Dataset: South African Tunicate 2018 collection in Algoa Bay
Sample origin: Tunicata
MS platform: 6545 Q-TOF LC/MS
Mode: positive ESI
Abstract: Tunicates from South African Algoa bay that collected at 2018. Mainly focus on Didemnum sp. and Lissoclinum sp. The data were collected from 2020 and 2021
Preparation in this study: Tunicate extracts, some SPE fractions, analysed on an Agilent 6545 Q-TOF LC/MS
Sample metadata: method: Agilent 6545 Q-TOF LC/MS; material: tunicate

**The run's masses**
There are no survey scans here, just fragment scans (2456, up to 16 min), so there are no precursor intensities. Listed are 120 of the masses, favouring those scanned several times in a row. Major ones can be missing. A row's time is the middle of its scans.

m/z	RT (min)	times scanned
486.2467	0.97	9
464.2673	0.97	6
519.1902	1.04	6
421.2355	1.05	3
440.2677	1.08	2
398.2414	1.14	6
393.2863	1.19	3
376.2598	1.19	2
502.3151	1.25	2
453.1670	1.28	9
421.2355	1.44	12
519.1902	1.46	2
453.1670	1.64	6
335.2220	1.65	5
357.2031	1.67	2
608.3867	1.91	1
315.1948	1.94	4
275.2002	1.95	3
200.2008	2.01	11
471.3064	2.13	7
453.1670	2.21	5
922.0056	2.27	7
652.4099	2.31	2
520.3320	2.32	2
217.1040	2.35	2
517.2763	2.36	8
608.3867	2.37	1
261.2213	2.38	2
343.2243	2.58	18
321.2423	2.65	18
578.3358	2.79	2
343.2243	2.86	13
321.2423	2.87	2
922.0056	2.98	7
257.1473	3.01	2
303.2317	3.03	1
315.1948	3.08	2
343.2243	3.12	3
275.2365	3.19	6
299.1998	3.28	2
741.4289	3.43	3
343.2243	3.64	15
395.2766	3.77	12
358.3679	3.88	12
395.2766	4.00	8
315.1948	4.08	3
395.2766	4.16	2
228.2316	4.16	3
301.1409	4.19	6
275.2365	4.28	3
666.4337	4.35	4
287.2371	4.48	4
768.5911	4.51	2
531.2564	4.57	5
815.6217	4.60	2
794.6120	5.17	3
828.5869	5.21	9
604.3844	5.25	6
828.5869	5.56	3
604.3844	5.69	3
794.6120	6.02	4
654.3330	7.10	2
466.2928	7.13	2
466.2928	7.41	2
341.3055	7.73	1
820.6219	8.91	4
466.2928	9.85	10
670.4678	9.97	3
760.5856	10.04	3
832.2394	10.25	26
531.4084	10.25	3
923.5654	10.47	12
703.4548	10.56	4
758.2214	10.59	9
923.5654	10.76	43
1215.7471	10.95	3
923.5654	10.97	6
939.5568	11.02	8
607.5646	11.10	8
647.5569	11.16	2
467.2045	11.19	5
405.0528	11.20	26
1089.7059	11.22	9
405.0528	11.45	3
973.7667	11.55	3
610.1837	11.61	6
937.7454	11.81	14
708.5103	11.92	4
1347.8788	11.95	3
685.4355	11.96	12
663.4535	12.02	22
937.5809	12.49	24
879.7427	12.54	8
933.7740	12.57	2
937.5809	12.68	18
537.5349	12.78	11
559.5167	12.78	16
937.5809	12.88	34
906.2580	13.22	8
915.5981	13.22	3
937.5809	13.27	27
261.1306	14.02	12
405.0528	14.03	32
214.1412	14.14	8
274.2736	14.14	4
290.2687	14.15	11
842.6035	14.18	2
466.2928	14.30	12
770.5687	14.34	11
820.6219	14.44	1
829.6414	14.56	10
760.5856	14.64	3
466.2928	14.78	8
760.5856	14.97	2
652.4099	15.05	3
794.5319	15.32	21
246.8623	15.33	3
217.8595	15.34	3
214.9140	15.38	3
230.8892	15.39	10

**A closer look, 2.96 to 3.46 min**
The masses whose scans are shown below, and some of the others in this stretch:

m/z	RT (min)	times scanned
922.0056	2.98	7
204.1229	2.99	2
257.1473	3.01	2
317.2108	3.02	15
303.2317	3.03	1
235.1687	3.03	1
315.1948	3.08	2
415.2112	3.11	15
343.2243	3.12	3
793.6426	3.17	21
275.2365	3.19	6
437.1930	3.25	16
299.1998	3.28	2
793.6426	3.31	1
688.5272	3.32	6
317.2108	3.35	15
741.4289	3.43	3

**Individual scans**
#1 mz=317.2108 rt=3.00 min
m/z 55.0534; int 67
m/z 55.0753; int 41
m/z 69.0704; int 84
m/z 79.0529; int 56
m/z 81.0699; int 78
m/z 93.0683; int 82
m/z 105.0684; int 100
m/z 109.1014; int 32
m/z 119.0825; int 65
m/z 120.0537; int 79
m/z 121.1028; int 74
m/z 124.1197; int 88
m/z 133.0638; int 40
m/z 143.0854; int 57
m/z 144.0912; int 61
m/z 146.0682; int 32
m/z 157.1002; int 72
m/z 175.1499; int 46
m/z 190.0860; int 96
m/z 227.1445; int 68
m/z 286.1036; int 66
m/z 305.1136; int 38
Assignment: Ion C20H29O3+, likely [M+H]+ of C20H28O3; structure open. Some main peaks are unassigned, so the spectrum may be mixed.

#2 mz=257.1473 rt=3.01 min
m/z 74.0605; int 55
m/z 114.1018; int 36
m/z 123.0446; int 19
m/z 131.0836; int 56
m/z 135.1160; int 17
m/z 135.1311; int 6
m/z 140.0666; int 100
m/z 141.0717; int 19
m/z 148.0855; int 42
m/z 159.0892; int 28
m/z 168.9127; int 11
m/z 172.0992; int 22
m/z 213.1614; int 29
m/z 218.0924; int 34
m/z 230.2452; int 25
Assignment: Fragments with one fitting formula: 114.1018 C5H12N3+, 74.0605 C3H8NO+.

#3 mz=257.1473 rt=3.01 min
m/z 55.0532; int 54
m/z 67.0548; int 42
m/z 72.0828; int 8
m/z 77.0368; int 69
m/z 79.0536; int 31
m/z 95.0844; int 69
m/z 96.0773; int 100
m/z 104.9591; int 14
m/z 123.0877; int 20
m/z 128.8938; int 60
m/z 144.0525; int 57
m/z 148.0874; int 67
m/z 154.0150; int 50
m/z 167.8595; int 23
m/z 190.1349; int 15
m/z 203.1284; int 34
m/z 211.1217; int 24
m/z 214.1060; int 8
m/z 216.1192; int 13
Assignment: Fragments with one fitting formula: 79.0536 C6H7+.

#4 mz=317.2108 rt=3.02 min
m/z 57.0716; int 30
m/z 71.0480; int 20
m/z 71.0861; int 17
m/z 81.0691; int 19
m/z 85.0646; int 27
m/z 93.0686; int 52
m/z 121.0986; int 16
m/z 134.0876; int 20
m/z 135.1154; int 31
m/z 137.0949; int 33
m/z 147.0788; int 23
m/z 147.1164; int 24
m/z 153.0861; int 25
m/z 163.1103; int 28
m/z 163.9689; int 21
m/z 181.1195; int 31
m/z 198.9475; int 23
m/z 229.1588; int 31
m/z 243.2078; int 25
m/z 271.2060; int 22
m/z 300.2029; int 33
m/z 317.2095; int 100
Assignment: Composition C20H29O3+; not identified further.

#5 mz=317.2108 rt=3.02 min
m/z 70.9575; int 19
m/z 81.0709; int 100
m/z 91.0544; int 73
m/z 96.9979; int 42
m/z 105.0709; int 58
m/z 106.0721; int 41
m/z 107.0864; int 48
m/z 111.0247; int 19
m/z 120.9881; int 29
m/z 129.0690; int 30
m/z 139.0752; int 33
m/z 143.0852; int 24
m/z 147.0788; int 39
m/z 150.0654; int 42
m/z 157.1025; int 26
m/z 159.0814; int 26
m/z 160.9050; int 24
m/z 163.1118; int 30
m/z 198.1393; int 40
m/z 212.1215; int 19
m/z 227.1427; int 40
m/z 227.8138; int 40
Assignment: Composition C20H29O3+; not identified further.

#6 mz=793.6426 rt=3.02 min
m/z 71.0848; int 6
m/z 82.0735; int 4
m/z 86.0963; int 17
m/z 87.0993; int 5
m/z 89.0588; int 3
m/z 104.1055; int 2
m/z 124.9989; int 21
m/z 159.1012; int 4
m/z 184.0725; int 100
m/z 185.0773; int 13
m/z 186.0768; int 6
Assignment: Ion C43H90N2O8P+, likely [M+NH4]+ of C43H86NO8P; structure open. (p = 0.88). Likely class: Glycerophospholipids.
Peaks: 184.0725 C5H15NO4P+; 86.0963 C5H12N+; 71.0848 C5H11+

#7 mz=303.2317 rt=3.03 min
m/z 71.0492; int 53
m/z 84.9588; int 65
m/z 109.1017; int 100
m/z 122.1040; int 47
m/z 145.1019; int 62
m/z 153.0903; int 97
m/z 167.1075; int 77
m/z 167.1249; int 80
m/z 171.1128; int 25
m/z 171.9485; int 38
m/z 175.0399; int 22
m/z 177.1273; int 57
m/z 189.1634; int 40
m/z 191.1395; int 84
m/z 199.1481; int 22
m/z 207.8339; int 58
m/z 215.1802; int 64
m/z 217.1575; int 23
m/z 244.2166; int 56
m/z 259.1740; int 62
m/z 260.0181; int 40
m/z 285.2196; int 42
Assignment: Ion C20H31O2+, likely [M+H]+ of C20H30O2; structure open. (p = 0.90). Likely class: Prenol lipids.
Peaks: 285.2196 C20H29O+ loss of H2O; 217.1575 C15H21O+ loss of C5H10O; 215.1802 C16H23+ loss of C4H8O2; 199.1481 C15H19+; 189.1634 C14H21+; 177.1273 C12H17O+; 167.1075 C10H15O2+; 153.0903 C9H13O2+; 145.1019 C11H13+; 109.1017 C8H13+; 71.0492 C4H7O+
Structure candidates for C20H30O2 [M+H]+, most likely first: Mibolerone, CC1CC2=CC(=O)CCC2C2CCC3(C)C(CCC3(C)O)C12 0.32; not listed 0.68

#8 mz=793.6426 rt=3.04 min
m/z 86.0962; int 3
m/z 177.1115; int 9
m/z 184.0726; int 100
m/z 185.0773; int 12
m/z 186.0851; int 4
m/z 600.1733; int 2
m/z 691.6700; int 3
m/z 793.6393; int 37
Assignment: Ion C43H90N2O8P+, likely [M+NH4]+ of C43H86NO8P; structure open. (p = 0.86). Likely class: Glycerophospholipids. This scan alone may not settle the call.
Peaks: 793.6393 C43H90N2O8P+ (precursor); 184.0726 C5H15NO4P+

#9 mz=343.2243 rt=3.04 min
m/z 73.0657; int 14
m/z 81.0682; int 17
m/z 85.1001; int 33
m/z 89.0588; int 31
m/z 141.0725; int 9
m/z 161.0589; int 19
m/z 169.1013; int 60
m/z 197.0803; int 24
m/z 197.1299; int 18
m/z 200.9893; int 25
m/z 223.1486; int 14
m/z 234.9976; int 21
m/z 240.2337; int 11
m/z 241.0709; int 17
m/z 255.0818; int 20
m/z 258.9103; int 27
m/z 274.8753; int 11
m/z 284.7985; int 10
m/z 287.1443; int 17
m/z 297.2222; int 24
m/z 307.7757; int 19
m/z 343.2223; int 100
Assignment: Best ion formula, uncertain: C20H32NaO3+. This scan alone may not settle the call.

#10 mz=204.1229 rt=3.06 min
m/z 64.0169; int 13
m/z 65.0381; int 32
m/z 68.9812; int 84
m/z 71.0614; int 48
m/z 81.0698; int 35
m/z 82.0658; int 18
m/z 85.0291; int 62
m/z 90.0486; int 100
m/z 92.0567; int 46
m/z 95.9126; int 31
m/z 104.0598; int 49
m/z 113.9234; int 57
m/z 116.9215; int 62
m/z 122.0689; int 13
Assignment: Composition C9H18NO4+; not identified further. Some main peaks are unassigned, so the spectrum may be mixed.

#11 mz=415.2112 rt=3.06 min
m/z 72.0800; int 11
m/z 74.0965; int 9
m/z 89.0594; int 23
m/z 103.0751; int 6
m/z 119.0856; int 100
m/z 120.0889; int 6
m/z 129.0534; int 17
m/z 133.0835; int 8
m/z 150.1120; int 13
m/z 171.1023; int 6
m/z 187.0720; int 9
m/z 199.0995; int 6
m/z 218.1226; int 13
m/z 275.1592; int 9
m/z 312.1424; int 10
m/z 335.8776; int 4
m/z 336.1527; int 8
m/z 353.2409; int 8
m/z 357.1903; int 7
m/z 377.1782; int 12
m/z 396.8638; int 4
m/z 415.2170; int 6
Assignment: Composition C24H31O6+; not identified further. This scan alone may not settle the call. (p = 0.96).
Peaks: 171.1023 C9H15O3+; 119.0856 C9H11+; 103.0751 C5H11O2+
Structure candidates for C24H32O7 [M+H-H2O]+, most likely first: Schizandrin, COc1cc2c(c(OC)c1OC)-c1c(cc(OC)c(OC)c1OC)CC(C)(O)C(C)C2 0.21; not listed 0.79

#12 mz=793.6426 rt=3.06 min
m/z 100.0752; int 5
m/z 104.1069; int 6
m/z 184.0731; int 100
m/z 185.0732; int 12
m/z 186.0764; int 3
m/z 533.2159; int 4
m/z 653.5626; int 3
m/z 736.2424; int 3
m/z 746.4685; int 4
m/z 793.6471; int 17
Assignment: Ion C43H90N2O8P+, likely [M+NH4]+ of C43H86NO8P; structure open. (p = 0.90). Likely class: Glycerophospholipids.
Peaks: 793.6471 C43H90N2O8P+ (precursor); 184.0731 C5H15NO4P+; 104.1069 C5H14NO+; 100.0752 C5H10NO+

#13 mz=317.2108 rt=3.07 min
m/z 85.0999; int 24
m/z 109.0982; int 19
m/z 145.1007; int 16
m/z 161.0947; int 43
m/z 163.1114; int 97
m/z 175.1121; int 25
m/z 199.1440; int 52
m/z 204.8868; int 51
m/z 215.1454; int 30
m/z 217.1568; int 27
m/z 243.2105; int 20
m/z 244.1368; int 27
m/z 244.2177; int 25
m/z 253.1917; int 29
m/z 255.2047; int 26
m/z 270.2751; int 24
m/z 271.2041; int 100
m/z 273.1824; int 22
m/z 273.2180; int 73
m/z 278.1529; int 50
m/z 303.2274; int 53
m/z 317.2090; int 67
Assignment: Ion C20H29O3+, likely [M+H]+ of C20H28O3; structure open.

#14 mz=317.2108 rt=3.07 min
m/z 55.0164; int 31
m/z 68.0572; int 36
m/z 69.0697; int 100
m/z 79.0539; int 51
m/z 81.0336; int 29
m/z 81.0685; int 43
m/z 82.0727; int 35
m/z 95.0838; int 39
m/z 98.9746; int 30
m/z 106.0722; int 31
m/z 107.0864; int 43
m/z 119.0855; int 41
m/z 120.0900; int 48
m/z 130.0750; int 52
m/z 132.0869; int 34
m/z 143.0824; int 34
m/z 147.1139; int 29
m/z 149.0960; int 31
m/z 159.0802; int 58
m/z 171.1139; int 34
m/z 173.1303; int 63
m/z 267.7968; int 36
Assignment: Composition C20H29O3+; not identified further. Some main peaks are unassigned, so the spectrum may be mixed.

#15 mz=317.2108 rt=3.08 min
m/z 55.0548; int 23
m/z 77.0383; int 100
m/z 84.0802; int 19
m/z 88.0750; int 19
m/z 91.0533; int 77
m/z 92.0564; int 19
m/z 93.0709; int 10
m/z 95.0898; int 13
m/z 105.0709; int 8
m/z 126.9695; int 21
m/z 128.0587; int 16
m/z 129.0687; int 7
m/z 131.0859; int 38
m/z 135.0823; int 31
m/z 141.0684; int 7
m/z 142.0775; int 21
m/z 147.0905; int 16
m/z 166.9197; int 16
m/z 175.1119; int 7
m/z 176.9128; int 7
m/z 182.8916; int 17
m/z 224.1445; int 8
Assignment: Fragments with one fitting formula: 131.0859 C10H11+, 91.0533 C7H7+, 88.0750 C4H10NO+, 84.0802 C5H10N+, 77.0383 C6H5+, 55.0548 C4H7+. Commonly read as 91.0533 (benzyl or tropylium), 84.0802 (lysine or pipecolate immonium), though other structures fit.

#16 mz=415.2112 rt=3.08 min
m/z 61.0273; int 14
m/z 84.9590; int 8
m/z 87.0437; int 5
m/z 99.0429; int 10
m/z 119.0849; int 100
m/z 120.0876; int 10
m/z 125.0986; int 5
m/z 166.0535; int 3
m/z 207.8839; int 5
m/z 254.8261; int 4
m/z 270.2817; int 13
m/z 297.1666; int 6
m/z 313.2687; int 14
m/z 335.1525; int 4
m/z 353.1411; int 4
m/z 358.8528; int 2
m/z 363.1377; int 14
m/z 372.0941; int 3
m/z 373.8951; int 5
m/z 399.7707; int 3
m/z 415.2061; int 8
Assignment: Best ion formula, uncertain: C24H31O6+. (p = 0.89).
Peaks: 119.0849 C9H11+; 87.0437 C4H7O2+

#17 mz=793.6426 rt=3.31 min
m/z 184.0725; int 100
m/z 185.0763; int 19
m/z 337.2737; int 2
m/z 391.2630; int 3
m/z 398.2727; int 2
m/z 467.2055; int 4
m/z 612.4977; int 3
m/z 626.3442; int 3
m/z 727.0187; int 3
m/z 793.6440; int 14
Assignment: Ion C43H90N2O8P+, likely [M+NH4]+ of C43H86NO8P; structure open. This scan alone may not settle the call. (p = 0.83).
Peaks: 793.6440 C43H90N2O8P+ (precursor); 184.0725 C5H15NO4P+

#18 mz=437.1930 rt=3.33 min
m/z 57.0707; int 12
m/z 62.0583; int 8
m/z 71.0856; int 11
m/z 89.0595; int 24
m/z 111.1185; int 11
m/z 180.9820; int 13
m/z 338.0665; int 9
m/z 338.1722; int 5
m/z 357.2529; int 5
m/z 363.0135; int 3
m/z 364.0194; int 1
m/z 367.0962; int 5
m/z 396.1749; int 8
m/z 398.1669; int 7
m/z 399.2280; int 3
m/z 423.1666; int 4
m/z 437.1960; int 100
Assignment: Best ion formula, uncertain: C24H30NaO6+. This scan alone may not settle the call.

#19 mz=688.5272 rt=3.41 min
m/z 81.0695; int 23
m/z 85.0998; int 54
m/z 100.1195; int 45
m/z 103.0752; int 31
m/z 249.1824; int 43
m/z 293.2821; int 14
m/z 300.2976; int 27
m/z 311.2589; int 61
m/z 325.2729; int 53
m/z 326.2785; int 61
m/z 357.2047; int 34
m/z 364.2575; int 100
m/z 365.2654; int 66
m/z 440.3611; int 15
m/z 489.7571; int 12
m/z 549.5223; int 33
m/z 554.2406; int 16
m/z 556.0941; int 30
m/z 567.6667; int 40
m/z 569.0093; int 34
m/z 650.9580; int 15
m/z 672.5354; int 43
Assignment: Best ion formula, uncertain: C38H75NO7P+.

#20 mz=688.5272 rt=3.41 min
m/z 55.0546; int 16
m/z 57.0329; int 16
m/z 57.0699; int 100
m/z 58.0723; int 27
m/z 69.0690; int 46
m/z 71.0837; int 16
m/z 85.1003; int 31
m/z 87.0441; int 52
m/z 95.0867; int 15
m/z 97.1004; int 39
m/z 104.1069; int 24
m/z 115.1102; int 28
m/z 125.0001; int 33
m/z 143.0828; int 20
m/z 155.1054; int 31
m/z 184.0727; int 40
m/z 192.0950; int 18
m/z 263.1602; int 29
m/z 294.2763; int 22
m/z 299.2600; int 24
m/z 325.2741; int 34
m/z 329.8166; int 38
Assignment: A weak lead: PE 33:0, C38H76NO8P, [M+H-H2O]+. (p = 0.57).
Peaks: 325.2741 C20H37O3+; 299.2600 C21H33N+•; 184.0727 C5H15NO4P+; 125.0001 C2H6O4P+; 104.1069 C5H14NO+; 97.1004 C7H13+; 87.0441 C4H7O2+; 85.1003 C6H13+; 69.0690 C5H9+; 57.0699 C4H9+; 57.0329 C3H5O+; 55.0546 C4H7+

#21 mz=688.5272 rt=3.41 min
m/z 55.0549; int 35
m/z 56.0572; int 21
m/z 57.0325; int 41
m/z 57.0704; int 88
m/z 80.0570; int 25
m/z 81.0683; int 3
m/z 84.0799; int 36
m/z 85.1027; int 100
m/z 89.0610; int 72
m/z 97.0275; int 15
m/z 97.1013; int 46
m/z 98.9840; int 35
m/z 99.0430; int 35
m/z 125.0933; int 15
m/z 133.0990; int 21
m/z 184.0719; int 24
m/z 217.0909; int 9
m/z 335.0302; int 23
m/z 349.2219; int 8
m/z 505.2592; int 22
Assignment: Best ion formula, uncertain: C38H75NO7P+. This scan alone may not settle the call. (p = 0.72).
Peaks: 99.0430 C5H7O2+; 98.9840 H4O4P+; 97.1013 C7H13+; 97.0275 C5H5O2+; 84.0799 C5H10N+; 57.0704 C4H9+; 57.0325 C3H5O+; 55.0549 C4H7+

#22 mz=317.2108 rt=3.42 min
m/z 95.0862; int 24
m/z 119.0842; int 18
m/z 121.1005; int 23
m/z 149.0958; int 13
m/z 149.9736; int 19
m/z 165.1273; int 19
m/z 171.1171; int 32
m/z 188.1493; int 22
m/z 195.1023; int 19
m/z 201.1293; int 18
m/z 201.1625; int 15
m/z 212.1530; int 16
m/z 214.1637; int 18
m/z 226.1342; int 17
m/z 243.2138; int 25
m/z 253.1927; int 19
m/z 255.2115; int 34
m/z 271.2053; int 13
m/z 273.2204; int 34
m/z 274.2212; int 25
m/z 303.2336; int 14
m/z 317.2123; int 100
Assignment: Composition C20H29O3+; not identified further.

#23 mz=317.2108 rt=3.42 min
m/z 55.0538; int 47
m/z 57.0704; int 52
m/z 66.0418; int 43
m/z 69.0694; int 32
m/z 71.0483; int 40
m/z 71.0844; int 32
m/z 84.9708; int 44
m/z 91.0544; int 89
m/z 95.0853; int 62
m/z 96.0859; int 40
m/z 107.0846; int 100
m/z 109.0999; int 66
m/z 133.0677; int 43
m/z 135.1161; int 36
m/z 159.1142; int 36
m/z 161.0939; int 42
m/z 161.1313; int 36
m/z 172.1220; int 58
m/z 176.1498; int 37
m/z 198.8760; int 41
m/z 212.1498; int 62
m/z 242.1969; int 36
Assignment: Best ion formula, uncertain: C20H29O3+.

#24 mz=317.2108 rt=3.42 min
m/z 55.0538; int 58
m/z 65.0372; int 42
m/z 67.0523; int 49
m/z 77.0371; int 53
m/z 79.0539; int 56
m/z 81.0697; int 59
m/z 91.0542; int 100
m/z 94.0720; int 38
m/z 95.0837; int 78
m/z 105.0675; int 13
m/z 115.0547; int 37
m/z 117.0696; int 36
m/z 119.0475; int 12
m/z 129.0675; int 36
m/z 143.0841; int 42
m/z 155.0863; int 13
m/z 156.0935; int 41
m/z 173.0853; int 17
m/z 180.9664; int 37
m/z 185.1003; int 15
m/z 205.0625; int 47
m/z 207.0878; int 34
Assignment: Composition C20H29O3+; not identified further.

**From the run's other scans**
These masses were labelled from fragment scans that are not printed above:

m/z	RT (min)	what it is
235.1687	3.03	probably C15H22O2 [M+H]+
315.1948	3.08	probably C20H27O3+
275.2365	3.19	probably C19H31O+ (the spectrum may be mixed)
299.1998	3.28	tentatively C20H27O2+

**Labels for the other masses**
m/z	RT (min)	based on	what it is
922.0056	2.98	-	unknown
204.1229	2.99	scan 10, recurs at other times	probably C9H18NO4+ (the spectrum may be mixed) (perhaps background, or a peak's tail)
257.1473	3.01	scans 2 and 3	unknown
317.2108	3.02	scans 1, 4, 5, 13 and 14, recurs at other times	probably C20H28O3 [M+H]+ (the spectrum may be mixed) (perhaps background, or a peak's tail)
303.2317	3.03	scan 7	probably C20H30O2 [M+H]+
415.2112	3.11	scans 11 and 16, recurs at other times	probably C24H31O6+ (perhaps background, or a peak's tail)
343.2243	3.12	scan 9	tentatively C20H32NaO3+
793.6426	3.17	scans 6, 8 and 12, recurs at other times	probably C43H86NO8P [M+NH4]+ (perhaps background, or a peak's tail)
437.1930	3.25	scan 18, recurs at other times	tentatively C24H30NaO6+ (perhaps background, or a peak's tail)
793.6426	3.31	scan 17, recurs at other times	probably C43H86NO8P [M+NH4]+ (perhaps background, or a peak's tail)
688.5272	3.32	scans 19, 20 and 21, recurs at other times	tentatively PE 33:0, C38H76NO8P [M+H-H2O]+ (perhaps background, or a peak's tail)
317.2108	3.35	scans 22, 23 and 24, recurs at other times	probably C20H29O3+ (perhaps background, or a peak's tail)
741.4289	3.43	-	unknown